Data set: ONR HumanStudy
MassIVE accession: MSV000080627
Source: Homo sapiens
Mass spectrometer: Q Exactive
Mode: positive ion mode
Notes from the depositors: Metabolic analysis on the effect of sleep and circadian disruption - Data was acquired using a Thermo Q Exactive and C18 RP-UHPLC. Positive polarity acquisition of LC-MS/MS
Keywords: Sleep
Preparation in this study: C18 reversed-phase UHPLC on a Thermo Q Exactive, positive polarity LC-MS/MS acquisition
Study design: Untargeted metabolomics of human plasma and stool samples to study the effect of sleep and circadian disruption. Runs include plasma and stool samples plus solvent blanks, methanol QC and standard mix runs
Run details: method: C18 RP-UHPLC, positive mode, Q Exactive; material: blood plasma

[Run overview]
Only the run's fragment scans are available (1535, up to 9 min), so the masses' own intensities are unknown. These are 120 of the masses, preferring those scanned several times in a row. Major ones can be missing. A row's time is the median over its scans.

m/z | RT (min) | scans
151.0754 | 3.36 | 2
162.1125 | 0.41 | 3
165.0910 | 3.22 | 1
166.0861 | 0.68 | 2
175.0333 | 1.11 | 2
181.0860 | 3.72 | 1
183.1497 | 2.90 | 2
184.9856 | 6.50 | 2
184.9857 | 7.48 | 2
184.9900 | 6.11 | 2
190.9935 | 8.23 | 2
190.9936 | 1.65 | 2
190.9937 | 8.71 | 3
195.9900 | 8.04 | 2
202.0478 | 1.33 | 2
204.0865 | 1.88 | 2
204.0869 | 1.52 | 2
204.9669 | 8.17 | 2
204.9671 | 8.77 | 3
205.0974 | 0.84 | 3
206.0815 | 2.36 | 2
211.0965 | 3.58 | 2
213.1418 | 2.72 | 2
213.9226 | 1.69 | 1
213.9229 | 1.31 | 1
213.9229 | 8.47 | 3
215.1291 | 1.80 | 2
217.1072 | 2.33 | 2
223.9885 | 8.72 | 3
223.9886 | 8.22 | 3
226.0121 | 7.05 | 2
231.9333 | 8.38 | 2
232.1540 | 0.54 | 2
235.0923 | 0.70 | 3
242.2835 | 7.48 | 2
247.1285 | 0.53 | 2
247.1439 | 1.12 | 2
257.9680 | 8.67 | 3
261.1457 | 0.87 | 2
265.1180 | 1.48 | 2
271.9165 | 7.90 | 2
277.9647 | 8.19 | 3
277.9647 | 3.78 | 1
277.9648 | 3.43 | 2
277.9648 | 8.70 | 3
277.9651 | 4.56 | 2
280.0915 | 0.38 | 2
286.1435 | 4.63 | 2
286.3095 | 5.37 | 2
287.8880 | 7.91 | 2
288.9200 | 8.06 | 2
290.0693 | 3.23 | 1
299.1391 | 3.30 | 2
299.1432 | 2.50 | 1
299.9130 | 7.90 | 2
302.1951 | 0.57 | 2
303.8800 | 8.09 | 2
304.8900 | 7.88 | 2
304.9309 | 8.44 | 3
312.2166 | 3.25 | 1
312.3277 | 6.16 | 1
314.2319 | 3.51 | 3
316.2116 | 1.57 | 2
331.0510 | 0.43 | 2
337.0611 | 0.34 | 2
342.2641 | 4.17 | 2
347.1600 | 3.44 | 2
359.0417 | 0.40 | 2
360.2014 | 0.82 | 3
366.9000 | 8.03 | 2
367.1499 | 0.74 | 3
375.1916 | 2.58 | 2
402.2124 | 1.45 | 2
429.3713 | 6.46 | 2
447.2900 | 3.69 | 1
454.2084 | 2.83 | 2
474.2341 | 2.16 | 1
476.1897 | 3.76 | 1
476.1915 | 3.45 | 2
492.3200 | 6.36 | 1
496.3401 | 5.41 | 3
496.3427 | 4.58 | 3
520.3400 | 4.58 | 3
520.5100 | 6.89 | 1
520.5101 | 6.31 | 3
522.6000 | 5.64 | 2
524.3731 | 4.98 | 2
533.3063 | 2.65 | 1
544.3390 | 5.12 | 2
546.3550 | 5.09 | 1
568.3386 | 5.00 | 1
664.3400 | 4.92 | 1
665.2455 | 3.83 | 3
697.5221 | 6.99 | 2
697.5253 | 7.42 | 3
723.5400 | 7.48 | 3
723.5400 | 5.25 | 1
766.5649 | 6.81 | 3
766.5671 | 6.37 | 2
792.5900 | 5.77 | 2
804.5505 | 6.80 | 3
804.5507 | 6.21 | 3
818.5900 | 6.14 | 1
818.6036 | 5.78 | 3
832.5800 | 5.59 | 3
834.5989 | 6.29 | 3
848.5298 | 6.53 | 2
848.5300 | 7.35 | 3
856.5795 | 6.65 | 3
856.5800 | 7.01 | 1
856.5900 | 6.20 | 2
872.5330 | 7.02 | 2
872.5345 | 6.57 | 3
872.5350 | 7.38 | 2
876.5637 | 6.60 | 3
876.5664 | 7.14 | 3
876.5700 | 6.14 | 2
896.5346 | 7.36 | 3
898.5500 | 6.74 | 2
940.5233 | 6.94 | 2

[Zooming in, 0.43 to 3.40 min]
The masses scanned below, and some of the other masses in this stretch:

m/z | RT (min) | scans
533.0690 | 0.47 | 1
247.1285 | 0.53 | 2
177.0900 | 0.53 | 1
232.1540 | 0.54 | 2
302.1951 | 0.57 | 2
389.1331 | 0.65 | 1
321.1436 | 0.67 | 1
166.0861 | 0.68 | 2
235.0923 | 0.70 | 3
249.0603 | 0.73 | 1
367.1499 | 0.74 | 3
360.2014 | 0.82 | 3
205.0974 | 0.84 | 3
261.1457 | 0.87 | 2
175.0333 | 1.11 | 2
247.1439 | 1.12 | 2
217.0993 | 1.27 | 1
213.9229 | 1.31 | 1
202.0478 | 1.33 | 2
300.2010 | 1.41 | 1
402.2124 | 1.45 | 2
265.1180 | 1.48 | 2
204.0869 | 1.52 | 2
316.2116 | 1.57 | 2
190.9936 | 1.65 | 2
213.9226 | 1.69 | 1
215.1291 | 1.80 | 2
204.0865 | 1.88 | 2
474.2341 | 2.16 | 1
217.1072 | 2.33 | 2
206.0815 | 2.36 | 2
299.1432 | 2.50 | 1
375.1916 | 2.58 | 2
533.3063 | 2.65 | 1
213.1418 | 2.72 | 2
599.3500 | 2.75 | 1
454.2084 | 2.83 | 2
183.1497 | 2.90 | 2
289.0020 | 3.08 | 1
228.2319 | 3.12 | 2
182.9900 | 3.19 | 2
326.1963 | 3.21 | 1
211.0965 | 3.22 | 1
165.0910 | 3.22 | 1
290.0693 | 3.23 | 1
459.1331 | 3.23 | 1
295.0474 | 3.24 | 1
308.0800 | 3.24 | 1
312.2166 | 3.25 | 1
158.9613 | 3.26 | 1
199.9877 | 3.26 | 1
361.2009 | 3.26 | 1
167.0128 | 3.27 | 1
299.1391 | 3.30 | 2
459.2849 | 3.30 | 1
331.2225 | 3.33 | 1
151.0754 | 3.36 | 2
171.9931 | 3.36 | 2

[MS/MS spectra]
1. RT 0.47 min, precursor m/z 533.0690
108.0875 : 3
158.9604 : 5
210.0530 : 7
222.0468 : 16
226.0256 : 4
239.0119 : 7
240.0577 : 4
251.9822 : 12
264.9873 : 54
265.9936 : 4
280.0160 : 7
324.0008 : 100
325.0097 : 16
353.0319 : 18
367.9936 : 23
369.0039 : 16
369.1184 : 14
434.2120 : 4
Formula candidates: C23H21N2O9S2+, score 0.11. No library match.

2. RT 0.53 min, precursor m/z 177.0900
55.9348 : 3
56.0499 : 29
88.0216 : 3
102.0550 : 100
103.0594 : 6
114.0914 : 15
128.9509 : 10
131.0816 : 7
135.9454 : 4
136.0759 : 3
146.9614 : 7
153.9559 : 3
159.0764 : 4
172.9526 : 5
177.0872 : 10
By mass alone: 56.0499 C3H6N+. No confident formula. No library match.

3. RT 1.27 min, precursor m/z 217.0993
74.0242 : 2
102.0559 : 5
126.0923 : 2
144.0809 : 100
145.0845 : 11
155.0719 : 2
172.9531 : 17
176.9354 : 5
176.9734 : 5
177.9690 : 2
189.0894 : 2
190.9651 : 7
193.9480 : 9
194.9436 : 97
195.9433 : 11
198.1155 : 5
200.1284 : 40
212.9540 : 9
By mass alone: 144.0809 C10H10N+. No confident formula. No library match.

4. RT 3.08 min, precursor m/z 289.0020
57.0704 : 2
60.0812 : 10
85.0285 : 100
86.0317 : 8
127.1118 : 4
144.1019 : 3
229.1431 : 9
By mass alone: 85.0285 C4H5O2+, 60.0812 C3H10N+. No confident formula. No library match.

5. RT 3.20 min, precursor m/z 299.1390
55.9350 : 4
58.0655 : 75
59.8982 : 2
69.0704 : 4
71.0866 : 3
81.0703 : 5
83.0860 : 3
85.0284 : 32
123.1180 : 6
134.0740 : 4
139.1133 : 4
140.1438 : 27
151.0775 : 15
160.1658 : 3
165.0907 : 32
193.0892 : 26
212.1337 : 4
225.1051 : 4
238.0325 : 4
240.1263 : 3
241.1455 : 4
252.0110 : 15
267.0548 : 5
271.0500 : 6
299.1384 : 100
Best ion formula, uncertain: C17H19N2O3+. A better scan would help confirm this. Estimated probability 0.70.
Annotated peaks: 299.1384 = precursor | 193.0892 = C14H11N+• | 165.0907 = C10H13O2+ | 85.0284 = C4H5O2+ | 83.0860 = C6H11+ | 81.0703 = C6H9+ | 69.0704 = C5H9+ | 58.0655 = C3H8N+

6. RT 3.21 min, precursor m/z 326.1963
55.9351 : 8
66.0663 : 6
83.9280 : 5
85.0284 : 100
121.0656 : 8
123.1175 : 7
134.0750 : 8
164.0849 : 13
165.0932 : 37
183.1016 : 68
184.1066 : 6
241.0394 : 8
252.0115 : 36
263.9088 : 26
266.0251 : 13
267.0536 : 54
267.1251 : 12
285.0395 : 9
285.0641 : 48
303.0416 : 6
By mass alone: 123.1175 C9H15+, 121.0656 C8H9O+, 85.0284 C4H5O2+. No confident formula. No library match.

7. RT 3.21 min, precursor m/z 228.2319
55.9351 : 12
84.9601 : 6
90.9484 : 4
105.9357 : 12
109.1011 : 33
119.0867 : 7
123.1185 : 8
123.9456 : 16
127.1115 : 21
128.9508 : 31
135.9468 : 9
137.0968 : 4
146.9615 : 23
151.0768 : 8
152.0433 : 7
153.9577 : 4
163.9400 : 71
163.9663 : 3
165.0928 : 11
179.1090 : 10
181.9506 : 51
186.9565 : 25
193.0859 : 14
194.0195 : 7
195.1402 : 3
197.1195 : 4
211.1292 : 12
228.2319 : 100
Best ion formula, uncertain: C14H30NO+. A better scan would help confirm this. Some main peaks are unassigned, so the spectrum may be mixed.

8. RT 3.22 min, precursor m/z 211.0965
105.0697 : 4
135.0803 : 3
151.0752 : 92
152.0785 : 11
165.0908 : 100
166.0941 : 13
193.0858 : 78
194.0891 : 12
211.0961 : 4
[M+H]+ of C11H14O4; a weak lead is 3-(3,5-dimethoxyphenyl)propanoic acid, COc1cc(CCC(=O)O)cc(OC)c1 or something close to it. Estimated probability 0.51. Class: Phenylpropanoic acids.
Possible structures for C11H14O4 [M+H]+ (probability): 3-(3,5-dimethoxyphenyl)propanoic acid, COc1cc(CCC(=O)O)cc(OC)c1, p=0.38 | not listed, p=0.62
Annotated peaks: 211.0961 = precursor | 193.0858 = C11H13O3+ (loss of H2O) | 165.0908 = C10H13O2+ (loss of CH2O2) | 151.0752 = C9H11O2+ (loss of C2H4O2) | 105.0697 = C8H9+

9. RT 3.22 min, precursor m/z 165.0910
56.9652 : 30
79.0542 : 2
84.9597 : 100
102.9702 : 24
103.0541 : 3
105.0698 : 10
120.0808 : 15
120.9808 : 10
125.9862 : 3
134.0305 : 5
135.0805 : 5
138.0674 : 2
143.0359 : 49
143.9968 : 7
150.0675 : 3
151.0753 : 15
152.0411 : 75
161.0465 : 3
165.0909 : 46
Mass differences fit C2H4O2 to 105.0698. By mass alone: 120.0808 C8H10N+, 105.0698 C8H9+. No confident formula. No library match.

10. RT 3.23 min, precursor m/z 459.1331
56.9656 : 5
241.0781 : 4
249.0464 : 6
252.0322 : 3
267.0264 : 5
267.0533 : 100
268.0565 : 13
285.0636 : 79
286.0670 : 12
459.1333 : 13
Formula candidates: C21H23N4O6S+, score 0.26. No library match.

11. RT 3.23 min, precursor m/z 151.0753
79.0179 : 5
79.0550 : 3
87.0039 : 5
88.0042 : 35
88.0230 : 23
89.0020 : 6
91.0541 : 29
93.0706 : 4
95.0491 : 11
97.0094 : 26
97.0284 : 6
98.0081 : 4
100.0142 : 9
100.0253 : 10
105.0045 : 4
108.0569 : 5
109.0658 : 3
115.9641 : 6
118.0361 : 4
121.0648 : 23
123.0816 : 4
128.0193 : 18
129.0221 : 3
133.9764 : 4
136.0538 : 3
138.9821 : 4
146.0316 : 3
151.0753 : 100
Ion formula C9H11O2+; adduct and structure open. Possibly formed in the source.

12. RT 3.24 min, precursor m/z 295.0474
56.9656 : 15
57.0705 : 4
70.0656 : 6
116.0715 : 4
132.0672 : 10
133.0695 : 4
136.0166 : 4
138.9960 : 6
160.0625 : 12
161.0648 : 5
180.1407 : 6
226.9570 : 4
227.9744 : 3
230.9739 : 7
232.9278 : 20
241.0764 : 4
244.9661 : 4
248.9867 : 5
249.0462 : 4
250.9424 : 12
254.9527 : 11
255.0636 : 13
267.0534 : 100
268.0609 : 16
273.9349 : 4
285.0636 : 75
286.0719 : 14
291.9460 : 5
Mass differences fit CO to 267.0534. By mass alone: 70.0656 C4H8N+. No confident formula. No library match.

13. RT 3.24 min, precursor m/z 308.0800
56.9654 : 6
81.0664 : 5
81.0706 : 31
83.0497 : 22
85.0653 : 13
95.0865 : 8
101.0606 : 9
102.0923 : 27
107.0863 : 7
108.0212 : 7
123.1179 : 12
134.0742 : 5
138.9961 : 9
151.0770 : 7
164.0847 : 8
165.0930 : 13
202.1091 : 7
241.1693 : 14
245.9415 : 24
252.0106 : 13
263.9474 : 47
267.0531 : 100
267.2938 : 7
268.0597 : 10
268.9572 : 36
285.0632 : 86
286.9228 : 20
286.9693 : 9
By mass alone: 107.0863 C8H11+, 102.0923 C5H12NO+, 101.0606 C5H9O2+, 95.0865 C7H11+, 85.0653 C5H9O+, 83.0497 C5H7O+, 81.0706 C6H9+. No confident formula. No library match.

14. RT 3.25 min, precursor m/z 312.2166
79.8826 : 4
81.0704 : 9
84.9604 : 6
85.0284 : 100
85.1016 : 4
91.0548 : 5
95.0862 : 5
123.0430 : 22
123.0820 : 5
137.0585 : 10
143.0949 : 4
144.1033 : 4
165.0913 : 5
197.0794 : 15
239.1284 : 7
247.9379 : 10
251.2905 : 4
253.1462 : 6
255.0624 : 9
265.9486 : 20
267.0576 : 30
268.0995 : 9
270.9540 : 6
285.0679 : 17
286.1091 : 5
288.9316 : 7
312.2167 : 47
Best ion formula, uncertain: C17H30NO4+.

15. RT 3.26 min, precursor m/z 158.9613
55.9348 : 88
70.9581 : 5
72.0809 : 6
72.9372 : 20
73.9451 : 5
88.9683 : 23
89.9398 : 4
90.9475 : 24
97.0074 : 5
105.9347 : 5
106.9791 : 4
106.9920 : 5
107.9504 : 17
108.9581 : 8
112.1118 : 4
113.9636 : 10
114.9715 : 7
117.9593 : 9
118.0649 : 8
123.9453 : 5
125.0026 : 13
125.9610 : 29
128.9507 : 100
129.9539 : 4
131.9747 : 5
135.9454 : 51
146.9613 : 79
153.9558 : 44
Reads as salt cluster ion. Estimated probability 0.80.

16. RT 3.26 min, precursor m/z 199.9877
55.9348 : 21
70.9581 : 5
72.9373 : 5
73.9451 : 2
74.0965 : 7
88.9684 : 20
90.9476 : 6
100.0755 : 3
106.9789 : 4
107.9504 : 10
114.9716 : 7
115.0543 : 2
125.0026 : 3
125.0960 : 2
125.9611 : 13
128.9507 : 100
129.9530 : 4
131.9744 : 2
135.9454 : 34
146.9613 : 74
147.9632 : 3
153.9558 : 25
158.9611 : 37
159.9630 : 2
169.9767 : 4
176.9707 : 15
Reads as inorganic or metal-containing ion. Estimated probability 0.80.

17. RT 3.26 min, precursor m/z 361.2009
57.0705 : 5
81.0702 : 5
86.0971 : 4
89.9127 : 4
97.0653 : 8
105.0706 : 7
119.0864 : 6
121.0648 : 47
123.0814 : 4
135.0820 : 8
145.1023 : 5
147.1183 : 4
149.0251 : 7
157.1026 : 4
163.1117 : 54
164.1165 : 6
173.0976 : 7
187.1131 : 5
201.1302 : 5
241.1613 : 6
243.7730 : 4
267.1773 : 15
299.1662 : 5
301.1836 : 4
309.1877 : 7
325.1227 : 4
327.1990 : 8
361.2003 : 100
[M+H]+ of C21H28O5; best candidate, uncertain: Cortisone, CC12CCC(=O)C=C1CCC1C2C(=O)CC2(C)C1CCC2(O)C(=O)CO. Estimated probability 0.55.
Possible structures for C21H28O5 [M+H]+ (probability): Cortisone, CC12CCC(=O)C=C1CCC1C2C(=O)CC2(C)C1CCC2(O)C(=O)CO, p=0.55 | aldosterone hemiacetal, CC12CCC(=O)C=C1CCC1C2C2CC3(C(O)O2)C(C(=O)CO)CCC13, p=0.07 | Cinerin ii, CC=CCC1=C(C)C(OC(=O)C2C(C=C(C)C(=O)OC)C2(C)C)CC1=O, p=0.04 | CC12CCC(=O)C=C1CCC1C2C(=O)CC2(CO)C(C(=O)CO)CCC12 (in silico), p=0.03 | not listed, p=0.31
Annotated peaks: 361.2003 = precursor | 163.1117 = C11H15O+ | 123.0814 = C8H11O+ | 121.0648 = C8H9O+ | 119.0864 = C9H11+ | 105.0706 = C8H9+ | 97.0653 = C6H9O+ | 81.0702 = C6H9+ | 57.0705 = C4H9+

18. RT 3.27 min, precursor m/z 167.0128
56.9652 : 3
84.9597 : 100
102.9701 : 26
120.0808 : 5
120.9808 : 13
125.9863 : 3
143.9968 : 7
Reads as inorganic or metal-containing ion. Estimated probability 0.80.

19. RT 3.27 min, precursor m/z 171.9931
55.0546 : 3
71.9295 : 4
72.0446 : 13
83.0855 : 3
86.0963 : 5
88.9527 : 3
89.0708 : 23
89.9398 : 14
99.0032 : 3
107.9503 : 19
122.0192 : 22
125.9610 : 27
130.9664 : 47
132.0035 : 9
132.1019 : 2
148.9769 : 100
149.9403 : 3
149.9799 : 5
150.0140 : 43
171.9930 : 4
Reads as inorganic or metal-containing ion. Estimated probability 0.80.

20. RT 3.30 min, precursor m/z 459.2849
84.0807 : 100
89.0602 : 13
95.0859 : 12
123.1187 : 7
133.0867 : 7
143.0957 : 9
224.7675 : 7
By mass alone: 133.0867 C6H13O3+, 95.0859 C7H11+, 89.0602 C4H9O2+, 84.0807 C5H10N+. Formula candidates: C26H39N2O5+, score 0.36. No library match.

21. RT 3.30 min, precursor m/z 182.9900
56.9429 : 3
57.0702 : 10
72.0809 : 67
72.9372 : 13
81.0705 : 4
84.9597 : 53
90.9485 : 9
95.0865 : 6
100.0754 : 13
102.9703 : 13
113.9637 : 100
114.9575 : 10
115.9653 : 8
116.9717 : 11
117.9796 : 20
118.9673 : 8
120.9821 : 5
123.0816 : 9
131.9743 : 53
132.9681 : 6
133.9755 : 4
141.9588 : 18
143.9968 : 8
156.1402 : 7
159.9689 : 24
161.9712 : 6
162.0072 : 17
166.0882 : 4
Reads as inorganic or metal-containing ion. Estimated probability 0.80.

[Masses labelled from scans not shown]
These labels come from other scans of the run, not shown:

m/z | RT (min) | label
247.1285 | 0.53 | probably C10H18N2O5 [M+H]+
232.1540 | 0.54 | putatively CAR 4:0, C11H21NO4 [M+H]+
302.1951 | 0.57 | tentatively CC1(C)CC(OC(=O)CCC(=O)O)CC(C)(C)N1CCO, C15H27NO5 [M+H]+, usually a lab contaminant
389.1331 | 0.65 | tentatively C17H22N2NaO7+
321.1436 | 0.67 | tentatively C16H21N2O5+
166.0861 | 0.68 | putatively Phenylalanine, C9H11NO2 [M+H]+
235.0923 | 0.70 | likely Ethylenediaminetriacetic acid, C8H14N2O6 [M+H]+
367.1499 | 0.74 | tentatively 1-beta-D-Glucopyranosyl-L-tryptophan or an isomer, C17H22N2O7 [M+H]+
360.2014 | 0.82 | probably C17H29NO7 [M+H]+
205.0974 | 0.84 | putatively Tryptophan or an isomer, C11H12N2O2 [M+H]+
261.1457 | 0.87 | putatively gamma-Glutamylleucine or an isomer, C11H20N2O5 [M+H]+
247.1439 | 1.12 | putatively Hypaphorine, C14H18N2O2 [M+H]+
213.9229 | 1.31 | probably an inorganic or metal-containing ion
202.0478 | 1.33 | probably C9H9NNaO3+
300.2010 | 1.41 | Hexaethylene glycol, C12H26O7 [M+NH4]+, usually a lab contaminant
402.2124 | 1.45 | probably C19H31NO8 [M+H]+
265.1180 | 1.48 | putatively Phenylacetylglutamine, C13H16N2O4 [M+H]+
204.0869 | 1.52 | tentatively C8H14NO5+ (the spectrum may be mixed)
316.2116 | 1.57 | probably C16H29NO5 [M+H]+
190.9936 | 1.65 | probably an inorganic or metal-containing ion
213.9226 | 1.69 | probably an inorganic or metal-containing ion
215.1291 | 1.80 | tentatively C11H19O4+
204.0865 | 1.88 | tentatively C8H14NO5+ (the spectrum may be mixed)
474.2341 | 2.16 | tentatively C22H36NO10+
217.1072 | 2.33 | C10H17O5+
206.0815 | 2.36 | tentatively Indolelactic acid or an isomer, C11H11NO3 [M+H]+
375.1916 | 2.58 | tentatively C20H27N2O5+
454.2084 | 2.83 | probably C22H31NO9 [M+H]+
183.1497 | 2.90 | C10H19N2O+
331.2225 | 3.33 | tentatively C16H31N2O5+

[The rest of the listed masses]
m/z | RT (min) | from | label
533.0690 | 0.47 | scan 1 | no label
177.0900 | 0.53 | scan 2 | no label
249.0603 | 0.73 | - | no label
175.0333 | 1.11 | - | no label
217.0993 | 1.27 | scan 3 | no label
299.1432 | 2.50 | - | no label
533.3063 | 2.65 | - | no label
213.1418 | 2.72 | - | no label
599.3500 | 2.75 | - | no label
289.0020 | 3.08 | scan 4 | no label
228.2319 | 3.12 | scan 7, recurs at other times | tentatively C14H30NO+ (the spectrum may be mixed) (perhaps background, or a peak's tail)
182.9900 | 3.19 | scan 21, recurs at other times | probably an inorganic or metal-containing ion (perhaps background, or a peak's tail)
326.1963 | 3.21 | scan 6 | no label
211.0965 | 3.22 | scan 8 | tentatively 3-(3,5-dimethoxyphenyl)propanoic acid or an isomer, C11H14O4 [M+H]+
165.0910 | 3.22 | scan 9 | no label
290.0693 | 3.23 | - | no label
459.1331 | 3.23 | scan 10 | no label
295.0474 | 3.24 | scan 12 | no label
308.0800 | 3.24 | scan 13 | no label
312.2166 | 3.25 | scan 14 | tentatively C17H30NO4+
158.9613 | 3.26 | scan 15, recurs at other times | probably a salt cluster ion (perhaps background, or a peak's tail)
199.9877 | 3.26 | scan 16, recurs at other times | probably an inorganic or metal-containing ion (perhaps background, or a peak's tail)
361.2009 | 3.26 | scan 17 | tentatively Cortisone, C21H28O5 [M+H]+
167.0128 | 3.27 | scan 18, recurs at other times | probably an inorganic or metal-containing ion (perhaps background, or a peak's tail)
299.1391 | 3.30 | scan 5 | tentatively C17H19N2O3+
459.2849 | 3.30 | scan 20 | no label
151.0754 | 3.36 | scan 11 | probably C9H11O2+
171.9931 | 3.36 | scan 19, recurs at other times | probably an inorganic or metal-containing ion (perhaps background, or a peak's tail)